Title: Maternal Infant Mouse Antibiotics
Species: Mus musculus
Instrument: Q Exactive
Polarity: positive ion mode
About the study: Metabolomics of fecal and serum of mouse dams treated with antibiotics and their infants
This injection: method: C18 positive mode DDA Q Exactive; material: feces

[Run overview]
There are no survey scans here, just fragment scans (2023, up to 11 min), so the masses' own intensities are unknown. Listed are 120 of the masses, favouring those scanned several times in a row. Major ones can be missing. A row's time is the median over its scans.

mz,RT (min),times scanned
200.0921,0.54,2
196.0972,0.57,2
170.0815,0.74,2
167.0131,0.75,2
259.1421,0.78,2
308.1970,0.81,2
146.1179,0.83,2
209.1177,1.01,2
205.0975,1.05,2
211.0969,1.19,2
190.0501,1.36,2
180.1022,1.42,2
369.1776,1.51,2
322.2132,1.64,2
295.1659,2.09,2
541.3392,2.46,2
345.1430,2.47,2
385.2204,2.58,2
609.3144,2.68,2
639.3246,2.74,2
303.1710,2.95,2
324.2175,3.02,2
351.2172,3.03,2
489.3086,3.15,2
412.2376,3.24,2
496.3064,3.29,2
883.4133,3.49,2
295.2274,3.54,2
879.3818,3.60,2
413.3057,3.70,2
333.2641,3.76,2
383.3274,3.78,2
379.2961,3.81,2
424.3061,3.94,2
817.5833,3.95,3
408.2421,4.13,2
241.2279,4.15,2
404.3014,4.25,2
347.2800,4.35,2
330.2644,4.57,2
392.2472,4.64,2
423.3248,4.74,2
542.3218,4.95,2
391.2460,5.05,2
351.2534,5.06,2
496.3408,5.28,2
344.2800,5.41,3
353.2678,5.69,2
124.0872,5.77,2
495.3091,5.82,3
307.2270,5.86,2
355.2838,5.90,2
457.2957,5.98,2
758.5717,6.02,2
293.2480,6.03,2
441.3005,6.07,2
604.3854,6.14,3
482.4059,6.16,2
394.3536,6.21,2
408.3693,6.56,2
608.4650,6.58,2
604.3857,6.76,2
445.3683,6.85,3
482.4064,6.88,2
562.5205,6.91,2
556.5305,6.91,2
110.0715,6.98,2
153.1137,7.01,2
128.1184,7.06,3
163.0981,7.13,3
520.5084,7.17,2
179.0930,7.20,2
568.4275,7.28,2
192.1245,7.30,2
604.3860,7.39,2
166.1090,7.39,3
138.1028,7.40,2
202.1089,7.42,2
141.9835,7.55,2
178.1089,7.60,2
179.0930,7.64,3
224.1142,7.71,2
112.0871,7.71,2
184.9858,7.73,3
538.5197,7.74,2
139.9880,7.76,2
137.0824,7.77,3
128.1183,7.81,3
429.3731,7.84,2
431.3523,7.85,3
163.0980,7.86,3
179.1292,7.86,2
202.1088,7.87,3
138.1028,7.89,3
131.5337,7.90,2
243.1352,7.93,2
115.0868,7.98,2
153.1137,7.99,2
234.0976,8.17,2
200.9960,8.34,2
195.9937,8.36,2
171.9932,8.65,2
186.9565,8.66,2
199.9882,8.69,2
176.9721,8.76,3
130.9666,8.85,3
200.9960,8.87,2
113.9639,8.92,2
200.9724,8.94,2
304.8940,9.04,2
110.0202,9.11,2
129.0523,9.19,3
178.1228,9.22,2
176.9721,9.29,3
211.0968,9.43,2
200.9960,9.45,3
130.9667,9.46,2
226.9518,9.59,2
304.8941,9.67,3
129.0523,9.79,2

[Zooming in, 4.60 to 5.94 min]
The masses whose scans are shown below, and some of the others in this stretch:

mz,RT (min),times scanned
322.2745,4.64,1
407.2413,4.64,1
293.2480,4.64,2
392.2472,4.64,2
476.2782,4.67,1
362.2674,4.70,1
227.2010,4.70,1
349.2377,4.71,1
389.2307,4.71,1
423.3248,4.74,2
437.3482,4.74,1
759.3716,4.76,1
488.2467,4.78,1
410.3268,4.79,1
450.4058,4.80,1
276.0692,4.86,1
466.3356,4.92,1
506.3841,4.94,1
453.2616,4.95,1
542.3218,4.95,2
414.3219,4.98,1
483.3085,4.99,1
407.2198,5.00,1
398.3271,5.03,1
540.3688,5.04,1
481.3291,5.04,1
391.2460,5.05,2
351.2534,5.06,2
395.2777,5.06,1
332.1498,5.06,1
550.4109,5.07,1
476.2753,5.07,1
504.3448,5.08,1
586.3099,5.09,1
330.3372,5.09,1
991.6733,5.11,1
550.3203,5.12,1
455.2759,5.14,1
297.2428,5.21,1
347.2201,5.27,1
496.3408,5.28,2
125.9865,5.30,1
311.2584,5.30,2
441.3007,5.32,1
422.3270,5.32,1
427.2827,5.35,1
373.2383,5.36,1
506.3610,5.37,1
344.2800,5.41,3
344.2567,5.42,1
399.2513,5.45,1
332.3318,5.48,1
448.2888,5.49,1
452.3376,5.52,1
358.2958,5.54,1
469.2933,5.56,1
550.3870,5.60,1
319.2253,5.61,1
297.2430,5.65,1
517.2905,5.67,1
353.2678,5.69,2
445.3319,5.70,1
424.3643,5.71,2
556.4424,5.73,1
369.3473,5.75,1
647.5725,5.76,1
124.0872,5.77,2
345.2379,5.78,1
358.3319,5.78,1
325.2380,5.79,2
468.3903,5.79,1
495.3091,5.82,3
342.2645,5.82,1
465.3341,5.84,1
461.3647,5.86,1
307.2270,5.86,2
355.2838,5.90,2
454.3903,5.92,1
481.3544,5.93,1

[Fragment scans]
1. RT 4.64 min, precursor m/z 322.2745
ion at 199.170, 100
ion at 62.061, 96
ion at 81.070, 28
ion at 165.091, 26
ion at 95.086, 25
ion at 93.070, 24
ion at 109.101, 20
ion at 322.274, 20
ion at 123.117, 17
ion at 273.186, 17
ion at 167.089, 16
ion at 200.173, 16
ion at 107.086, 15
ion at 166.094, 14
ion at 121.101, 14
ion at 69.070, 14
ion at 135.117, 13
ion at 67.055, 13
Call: Lipid: NAE 18:3 (C20H35NO2, [M+H]+).

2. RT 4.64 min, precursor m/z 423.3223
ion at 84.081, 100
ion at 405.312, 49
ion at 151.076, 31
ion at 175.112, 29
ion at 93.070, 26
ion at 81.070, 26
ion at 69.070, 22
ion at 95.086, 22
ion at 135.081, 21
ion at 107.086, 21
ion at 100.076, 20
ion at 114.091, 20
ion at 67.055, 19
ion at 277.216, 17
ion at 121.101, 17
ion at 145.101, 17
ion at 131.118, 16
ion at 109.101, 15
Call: Ion formula probably C24H43N2O4+. Estimated probability 0.78.

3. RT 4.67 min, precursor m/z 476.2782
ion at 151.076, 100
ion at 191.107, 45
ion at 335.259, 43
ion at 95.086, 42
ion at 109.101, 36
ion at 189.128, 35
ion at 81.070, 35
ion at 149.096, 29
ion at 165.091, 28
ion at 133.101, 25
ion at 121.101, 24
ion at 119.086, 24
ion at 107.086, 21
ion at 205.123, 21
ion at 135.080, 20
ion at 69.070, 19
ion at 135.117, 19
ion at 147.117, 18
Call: Level 3: LPE 18:3 | C23H42NO7P | [M+H]+.

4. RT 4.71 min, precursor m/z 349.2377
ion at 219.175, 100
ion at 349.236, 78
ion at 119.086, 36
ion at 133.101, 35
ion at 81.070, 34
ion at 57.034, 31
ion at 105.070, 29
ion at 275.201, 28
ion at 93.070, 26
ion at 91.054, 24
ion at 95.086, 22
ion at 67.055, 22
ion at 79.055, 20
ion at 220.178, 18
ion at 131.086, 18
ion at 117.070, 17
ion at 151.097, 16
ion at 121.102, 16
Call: The ion is C21H33O4+. Estimated probability 0.98.

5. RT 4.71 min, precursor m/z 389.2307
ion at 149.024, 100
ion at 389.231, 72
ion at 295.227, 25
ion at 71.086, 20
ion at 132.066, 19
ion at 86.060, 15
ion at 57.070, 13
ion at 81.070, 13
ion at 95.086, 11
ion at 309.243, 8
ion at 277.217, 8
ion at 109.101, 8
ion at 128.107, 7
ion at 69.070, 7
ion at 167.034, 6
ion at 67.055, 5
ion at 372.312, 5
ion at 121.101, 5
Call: The ion is C21H34NaO5+. Another ion of the same compound would help confirm this. Estimated probability 0.91.

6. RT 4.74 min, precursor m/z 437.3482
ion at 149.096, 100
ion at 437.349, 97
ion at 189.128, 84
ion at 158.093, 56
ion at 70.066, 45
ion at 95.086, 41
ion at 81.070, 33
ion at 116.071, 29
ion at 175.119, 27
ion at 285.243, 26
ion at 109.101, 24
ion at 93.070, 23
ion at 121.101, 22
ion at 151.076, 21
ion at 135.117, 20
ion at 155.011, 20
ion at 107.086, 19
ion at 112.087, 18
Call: A weak lead: FA 18:2 amide of arginine, C24H44N4O3, [M+H]+. Estimated probability 0.56.

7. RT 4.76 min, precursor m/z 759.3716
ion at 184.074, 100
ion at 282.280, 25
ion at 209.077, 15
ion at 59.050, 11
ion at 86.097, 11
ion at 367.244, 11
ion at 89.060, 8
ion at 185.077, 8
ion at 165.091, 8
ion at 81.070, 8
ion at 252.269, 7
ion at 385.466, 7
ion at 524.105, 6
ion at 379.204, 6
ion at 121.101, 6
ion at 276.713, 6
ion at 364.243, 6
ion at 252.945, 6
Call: By mass alone: 121.101 C9H13+, 89.060 C4H9O2+, 86.097 C5H12N+, 81.070 C6H9+, 59.050 C3H7O+.

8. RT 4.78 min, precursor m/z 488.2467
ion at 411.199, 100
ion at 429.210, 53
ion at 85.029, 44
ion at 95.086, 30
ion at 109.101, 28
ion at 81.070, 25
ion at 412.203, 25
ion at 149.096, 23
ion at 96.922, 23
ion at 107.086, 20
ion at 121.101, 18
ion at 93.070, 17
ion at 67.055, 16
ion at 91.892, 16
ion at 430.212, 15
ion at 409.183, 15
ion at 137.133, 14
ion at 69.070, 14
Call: Formula candidates: C27H38NO5S+, score 0.19. By mass alone: 149.096 C10H13O+, 109.101 C8H13+, 95.086 C7H11+, 85.029 C4H5O2+, 81.070 C6H9+.

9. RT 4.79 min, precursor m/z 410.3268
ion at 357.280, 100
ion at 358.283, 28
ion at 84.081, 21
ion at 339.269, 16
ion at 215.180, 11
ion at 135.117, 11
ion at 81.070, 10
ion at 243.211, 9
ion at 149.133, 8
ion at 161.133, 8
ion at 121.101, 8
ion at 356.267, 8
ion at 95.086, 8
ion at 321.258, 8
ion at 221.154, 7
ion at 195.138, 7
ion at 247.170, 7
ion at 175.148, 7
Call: The ion is C24H44NO4+. Estimated probability 1.00. Likely class: Steroids and steroid derivatives.

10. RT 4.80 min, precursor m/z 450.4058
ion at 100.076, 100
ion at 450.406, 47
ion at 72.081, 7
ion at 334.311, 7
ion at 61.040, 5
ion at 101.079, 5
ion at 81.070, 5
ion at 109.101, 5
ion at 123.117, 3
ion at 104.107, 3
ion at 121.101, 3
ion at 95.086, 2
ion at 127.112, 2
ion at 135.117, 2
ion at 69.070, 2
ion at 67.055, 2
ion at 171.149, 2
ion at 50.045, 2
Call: C27H52N3O2+; most likely C27H51N3O2 as [M+H]+. No structure assigned. Estimated probability 0.92. Likely class: Carboxylic acids and derivatives.
Possible structures for C27H51N3O2 [M+H]+ (probability): CCCCCC=CCC=CCCCCCCCC(=O)NCCCCNCCCNC(C)=O (in silico) (0.15) | other (0.85)

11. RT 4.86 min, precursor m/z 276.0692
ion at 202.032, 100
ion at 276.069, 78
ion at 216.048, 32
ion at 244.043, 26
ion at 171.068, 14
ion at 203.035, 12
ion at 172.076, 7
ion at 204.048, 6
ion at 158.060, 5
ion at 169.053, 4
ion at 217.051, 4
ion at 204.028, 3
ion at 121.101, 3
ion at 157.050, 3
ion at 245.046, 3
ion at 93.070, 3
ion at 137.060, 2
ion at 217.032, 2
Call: The ion is C14H14NO3S+. Estimated probability 0.99.

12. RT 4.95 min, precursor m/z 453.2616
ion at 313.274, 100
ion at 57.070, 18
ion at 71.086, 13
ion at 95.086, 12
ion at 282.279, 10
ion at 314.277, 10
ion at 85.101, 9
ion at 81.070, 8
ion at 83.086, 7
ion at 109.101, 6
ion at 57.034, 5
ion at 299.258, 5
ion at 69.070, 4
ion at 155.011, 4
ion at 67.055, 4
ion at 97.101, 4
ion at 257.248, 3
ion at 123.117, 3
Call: Ion formula probably C21H42O8P+. Another ion of the same compound would help confirm this. Estimated probability 0.63.

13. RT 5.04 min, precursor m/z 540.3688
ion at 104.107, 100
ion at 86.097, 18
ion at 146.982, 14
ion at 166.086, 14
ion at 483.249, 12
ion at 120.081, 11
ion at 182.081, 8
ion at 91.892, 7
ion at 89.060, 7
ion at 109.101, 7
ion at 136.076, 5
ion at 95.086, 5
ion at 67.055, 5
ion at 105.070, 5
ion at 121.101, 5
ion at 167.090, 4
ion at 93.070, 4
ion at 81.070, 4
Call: Formula candidates: C33H50NO5+, score 0.59. By mass alone: 120.081 C8H10N+, 109.101 C8H13+, 104.107 C5H14NO+, 89.060 C4H9O2+, 86.097 C5H12N+. Possible markers: 104.107 (choline), 86.097 (leucine or isoleucine immonium).

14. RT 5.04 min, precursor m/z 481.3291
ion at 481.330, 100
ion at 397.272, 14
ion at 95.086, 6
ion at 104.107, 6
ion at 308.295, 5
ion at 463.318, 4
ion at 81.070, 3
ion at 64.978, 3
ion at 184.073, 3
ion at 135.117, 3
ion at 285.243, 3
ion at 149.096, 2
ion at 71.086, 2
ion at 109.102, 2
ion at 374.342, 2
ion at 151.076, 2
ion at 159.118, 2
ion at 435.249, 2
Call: Ion formula probably C29H46NaO4+. Another ion of the same compound would help confirm this. Estimated probability 0.66.

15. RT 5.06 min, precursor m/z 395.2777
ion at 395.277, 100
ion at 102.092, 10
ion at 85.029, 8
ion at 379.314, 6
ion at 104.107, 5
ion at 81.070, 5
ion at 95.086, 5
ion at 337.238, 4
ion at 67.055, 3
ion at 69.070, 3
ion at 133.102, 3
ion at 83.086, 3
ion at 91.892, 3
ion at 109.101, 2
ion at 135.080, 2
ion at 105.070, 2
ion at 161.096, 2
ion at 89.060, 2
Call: Ion formula probably C21H40NaO5+. Another ion of the same compound would help confirm this. Estimated probability 0.51.

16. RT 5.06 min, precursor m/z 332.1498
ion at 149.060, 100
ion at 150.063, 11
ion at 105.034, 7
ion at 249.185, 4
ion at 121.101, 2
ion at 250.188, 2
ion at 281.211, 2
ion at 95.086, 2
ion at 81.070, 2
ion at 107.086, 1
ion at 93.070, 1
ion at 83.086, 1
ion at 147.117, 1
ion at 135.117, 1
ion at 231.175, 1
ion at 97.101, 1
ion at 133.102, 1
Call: Likely Diethylene glycol dibenzoate, O=C(OCCOCCOC(=O)c1ccccc1)c1ccccc1 or a close isomer (C18H18O5, [M+NH4]+). Estimated probability 0.88.
Possible structures for C18H18O5 [M+NH4]+ (probability): Diethylene glycol dibenzoate, O=C(OCCOCCOC(=O)c1ccccc1)c1ccccc1 (0.48) | other (0.52)

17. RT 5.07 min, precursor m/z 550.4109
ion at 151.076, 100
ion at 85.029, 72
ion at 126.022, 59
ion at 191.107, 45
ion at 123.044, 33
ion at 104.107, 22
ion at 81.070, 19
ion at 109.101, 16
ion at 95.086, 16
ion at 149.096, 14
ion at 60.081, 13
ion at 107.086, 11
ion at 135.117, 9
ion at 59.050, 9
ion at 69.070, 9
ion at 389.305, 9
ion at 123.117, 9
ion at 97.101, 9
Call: C32H56NO6+; most likely C32H55NO6 as [M+H]+. No structure assigned. This scan alone may not settle the call. Estimated probability 0.89.
Possible structures for C32H55NO6 [M+H]+ (probability): C[N+](C)(C)CC(CC(=O)[O-])OC(=O)CCCCCCCCCCCCCCCCCCc1cc(O)cc(O)c1 (in silico) (0.18) | other (0.82)

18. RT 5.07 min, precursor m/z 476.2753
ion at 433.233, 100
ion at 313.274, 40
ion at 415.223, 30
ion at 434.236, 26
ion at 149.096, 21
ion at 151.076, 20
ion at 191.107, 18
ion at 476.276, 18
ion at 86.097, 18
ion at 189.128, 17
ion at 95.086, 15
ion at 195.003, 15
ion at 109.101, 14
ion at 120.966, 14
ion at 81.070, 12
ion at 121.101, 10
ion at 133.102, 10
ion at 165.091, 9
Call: Probably LPE 16:0, C21H44NO7P, as [M+Na]+. Estimated probability 0.87.

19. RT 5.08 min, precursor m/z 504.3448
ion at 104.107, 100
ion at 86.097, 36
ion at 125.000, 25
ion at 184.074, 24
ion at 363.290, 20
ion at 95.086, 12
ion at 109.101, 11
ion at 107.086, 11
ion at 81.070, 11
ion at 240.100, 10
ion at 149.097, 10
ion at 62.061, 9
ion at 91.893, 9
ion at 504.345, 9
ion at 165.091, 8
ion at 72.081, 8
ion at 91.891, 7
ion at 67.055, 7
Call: A weak lead: LPC O-16:0, C24H52NO6P, [M+Na]+. This scan alone may not settle the call. Estimated probability 0.52.

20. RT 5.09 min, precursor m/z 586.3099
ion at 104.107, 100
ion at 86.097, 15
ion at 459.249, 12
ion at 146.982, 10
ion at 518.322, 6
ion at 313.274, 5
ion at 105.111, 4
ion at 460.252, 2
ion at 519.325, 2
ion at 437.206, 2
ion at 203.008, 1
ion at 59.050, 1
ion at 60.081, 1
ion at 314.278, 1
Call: By mass alone: 104.107 C5H14NO+, 86.097 C5H12N+. Possible markers: 104.107 (choline).

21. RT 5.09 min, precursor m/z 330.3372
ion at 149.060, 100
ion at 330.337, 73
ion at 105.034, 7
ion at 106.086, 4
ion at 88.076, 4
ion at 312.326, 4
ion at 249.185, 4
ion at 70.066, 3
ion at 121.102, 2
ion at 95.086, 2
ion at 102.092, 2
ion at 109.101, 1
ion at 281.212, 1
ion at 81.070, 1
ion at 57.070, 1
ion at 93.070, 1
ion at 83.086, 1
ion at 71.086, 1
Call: C20H44NO2+; most likely C20H40O2 as [M+NH4]+. No structure assigned.

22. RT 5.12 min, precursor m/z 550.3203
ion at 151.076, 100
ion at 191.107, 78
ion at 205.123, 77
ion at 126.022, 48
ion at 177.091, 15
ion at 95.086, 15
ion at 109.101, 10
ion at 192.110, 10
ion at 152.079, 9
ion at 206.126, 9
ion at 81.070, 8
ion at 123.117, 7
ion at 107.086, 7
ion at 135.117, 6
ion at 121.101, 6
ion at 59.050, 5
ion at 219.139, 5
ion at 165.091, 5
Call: C30H48NO6S+; most likely C30H47NO6S as [M+H]+. No structure assigned. Estimated probability 0.94.

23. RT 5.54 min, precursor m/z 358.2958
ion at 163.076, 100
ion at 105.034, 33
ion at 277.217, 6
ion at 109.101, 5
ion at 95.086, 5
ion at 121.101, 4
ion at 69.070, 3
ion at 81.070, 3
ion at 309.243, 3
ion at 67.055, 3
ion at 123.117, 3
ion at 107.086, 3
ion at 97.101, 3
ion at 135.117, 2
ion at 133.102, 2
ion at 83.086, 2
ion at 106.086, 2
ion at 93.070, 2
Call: Ion formula probably C20H40NO4+. This scan alone may not settle the call. Estimated probability 0.76.

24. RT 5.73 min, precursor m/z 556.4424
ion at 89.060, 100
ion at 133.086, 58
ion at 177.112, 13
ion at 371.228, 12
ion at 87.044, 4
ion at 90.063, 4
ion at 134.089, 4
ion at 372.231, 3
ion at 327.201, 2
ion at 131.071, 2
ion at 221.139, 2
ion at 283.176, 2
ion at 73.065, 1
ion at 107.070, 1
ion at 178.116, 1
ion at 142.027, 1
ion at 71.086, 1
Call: Likely Octaethylene glycol monododecyl ether, CCCCCCCCCCCCOCCOCCOCCOCCOCCOCCOCCOCCO or a close isomer (C28H58O9, [M+NH4]+). Estimated probability 0.74.

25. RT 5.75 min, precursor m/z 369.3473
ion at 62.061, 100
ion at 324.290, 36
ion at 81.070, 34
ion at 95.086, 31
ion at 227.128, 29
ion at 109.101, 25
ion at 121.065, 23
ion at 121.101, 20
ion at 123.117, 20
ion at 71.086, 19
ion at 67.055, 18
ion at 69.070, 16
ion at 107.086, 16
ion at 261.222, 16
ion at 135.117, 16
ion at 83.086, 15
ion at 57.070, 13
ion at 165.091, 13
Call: Ion formula probably C22H45N2O2+. Estimated probability 0.58.

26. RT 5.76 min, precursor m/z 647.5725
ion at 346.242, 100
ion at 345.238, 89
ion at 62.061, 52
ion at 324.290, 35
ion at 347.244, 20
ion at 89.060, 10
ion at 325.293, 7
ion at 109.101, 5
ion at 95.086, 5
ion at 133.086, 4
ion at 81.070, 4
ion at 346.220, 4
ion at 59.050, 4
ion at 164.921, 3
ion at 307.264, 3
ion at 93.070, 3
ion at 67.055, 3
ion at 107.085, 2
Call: Ion formula probably C40H75N2O4+.

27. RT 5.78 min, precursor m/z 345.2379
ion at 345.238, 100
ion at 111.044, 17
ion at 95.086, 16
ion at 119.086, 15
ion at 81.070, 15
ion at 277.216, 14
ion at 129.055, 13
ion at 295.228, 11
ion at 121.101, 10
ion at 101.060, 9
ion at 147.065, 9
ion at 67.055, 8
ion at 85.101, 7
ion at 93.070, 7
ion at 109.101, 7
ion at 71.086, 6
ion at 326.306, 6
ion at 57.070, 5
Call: By mass alone: 129.055 C6H9O3+, 119.086 C9H11+, 111.044 C6H7O2+, 95.086 C7H11+, 81.070 C6H9+.

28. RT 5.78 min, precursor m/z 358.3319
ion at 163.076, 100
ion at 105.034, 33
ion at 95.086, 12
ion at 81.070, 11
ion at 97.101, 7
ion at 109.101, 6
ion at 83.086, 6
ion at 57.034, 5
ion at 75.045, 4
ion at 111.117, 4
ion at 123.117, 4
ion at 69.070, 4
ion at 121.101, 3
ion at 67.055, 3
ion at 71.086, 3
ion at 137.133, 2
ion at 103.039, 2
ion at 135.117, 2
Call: Ion formula probably C21H44NO3+.

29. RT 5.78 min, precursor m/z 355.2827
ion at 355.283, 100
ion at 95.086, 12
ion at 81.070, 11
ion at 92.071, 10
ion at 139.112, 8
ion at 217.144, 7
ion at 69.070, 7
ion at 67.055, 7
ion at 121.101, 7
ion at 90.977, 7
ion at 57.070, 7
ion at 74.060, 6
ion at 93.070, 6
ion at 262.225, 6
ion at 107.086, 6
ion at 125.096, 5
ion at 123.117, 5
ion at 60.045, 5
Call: [M+Na]+ of C19H40O4; a weak lead is 2-[2-(2-tridecoxyethoxy)ethoxy]ethanol, CCCCCCCCCCCCCOCCOCCOCCO or something close to it. Another ion of the same compound would help confirm this. Estimated probability 0.58.

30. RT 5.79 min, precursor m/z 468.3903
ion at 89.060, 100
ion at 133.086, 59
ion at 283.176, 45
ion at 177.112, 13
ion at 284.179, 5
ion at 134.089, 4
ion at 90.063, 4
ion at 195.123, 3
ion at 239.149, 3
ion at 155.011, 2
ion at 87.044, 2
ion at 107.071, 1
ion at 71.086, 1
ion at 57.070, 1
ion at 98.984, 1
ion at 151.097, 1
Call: C24H54NO7+; most likely C24H50O7 as [M+NH4]+. No structure assigned. Estimated probability 0.89. Likely class: Organooxygen compounds.
Possible structures for C24H50O7 [M+NH4]+ (probability): Hexaethylene glycol monododecyl ether, CCCCCCCCCCCCOCCOCCOCCOCCOCCOCCO (0.15) | CCCCCCCCCCC(C)OCCOCCOCCOCCOCCOCCO (in silico) (0.05) | CCCCCCCC(CCCC)OCCOCCOCCOCCOCCOCCO (0.04) | other (0.76)

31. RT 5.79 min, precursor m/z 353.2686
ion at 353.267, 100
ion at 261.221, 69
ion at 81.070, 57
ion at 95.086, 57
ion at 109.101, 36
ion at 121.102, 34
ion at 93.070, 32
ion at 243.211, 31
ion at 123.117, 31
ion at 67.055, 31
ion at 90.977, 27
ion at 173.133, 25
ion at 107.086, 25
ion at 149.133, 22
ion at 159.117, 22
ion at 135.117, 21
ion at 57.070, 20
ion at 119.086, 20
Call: By mass alone: 121.102 C9H13+, 109.101 C8H13+, 95.086 C7H11+, 93.070 C7H9+, 81.070 C6H9+.

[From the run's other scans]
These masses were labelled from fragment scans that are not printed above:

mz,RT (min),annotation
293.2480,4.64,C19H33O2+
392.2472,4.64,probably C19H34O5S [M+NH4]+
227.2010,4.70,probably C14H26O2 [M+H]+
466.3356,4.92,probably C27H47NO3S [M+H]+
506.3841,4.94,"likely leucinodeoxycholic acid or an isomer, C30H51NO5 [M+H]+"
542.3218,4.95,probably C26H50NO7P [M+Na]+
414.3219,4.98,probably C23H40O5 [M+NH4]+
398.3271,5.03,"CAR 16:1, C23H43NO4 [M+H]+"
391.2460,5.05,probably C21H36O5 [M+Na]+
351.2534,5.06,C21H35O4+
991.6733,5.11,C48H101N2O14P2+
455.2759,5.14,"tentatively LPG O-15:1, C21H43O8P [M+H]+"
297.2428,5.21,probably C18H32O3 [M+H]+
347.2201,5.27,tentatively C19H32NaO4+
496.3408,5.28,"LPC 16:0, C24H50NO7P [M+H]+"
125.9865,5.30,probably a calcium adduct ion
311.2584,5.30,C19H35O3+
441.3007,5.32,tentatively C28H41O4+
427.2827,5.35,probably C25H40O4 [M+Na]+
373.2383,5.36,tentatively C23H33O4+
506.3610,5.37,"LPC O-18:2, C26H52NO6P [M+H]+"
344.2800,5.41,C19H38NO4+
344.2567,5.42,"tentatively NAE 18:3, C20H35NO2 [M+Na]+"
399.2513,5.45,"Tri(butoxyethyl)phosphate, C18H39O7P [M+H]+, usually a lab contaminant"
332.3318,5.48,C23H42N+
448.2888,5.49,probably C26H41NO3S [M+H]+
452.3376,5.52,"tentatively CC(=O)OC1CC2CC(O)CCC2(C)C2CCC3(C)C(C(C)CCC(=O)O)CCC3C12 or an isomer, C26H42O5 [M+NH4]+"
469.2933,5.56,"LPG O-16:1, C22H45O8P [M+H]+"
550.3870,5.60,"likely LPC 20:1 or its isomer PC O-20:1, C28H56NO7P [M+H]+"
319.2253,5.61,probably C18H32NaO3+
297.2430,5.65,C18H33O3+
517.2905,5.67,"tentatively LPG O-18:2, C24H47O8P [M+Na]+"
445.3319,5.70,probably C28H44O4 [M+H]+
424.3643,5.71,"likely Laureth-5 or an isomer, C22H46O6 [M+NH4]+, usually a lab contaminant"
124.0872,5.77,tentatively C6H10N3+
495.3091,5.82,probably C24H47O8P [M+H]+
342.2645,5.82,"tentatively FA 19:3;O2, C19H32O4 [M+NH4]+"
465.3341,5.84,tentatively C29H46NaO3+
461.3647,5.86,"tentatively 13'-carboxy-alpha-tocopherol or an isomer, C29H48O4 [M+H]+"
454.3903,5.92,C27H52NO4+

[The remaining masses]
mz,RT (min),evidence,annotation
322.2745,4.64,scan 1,"NAE 18:3, C20H35NO2 [M+H]+"
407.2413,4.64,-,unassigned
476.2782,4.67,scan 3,"LPE 18:3, C23H42NO7P [M+H]+"
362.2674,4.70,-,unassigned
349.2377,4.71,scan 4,C21H33O4+
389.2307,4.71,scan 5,probably C21H34NaO5+
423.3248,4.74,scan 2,tentatively C24H43N2O4+
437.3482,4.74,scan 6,"tentatively FA 18:2 amide of arginine, C24H44N4O3 [M+H]+"
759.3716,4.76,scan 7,unassigned
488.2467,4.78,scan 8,unassigned
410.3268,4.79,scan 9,C24H44NO4+
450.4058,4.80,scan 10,probably C27H51N3O2 [M+H]+
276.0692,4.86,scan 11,C14H14NO3S+
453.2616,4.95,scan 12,tentatively C21H42O8P+
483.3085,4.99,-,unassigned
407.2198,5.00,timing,probably [M+K]+ of the molecule that gives 391.2460 (C21H36O5)
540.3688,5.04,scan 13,unassigned
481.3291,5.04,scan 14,tentatively C29H46NaO4+
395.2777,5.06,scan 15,tentatively C21H40NaO5+
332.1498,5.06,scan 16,"likely Diethylene glycol dibenzoate or an isomer, C18H18O5 [M+NH4]+, usually a lab contaminant"
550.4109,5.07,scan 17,probably C32H55NO6 [M+H]+
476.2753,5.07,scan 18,"likely LPE 16:0, C21H44NO7P [M+Na]+"
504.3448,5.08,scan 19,"tentatively LPC O-16:0, C24H52NO6P [M+Na]+"
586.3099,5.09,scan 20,unassigned
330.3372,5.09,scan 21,probably C20H40O2 [M+NH4]+
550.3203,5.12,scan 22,probably C30H47NO6S [M+H]+
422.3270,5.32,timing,probably [M+NH4]+ of the molecule that gives 427.2827 (C25H40O4)
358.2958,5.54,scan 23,tentatively C20H40NO4+
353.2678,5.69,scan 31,unassigned
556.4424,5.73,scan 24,"likely Octaethylene glycol monododecyl ether or an isomer, C28H58O9 [M+NH4]+, usually a lab contaminant"
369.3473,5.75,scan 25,tentatively C22H45N2O2+
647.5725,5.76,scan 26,tentatively C40H75N2O4+
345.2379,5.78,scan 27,unassigned
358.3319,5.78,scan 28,tentatively C21H44NO3+
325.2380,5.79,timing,probably [M+H]+ of the molecule that gives 342.2645 (tentatively FA 19:3;O2)
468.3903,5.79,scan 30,"probably C24H50O7 [M+NH4]+, in a PEG-type series, so probably a contaminant"
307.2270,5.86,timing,probably [M+H-H2O]+ of the molecule that gives 342.2645 (tentatively FA 19:3;O2)
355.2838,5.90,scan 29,"tentatively 2-[2-(2-tridecoxyethoxy)ethoxy]ethanol or an isomer, C19H40O4 [M+Na]+, usually a lab contaminant"
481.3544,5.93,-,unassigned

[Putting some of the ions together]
- At 5.05 min, 2 masses probably come from one molecule, C21H36O5: 391.2460 [M+Na]+ and 407.2198 [M+K]+.
- At 5.35 min, 2 masses probably come from one molecule, C25H40O4: 427.2827 [M+Na]+ and 422.3270 [M+NH4]+.
- At 5.82 min, 3 masses probably come from one molecule, tentatively FA 19:3;O2 (C19H32O4): 342.2645 [M+NH4]+, 325.2380 [M+H]+ and 307.2270 [M+H-H2O]+.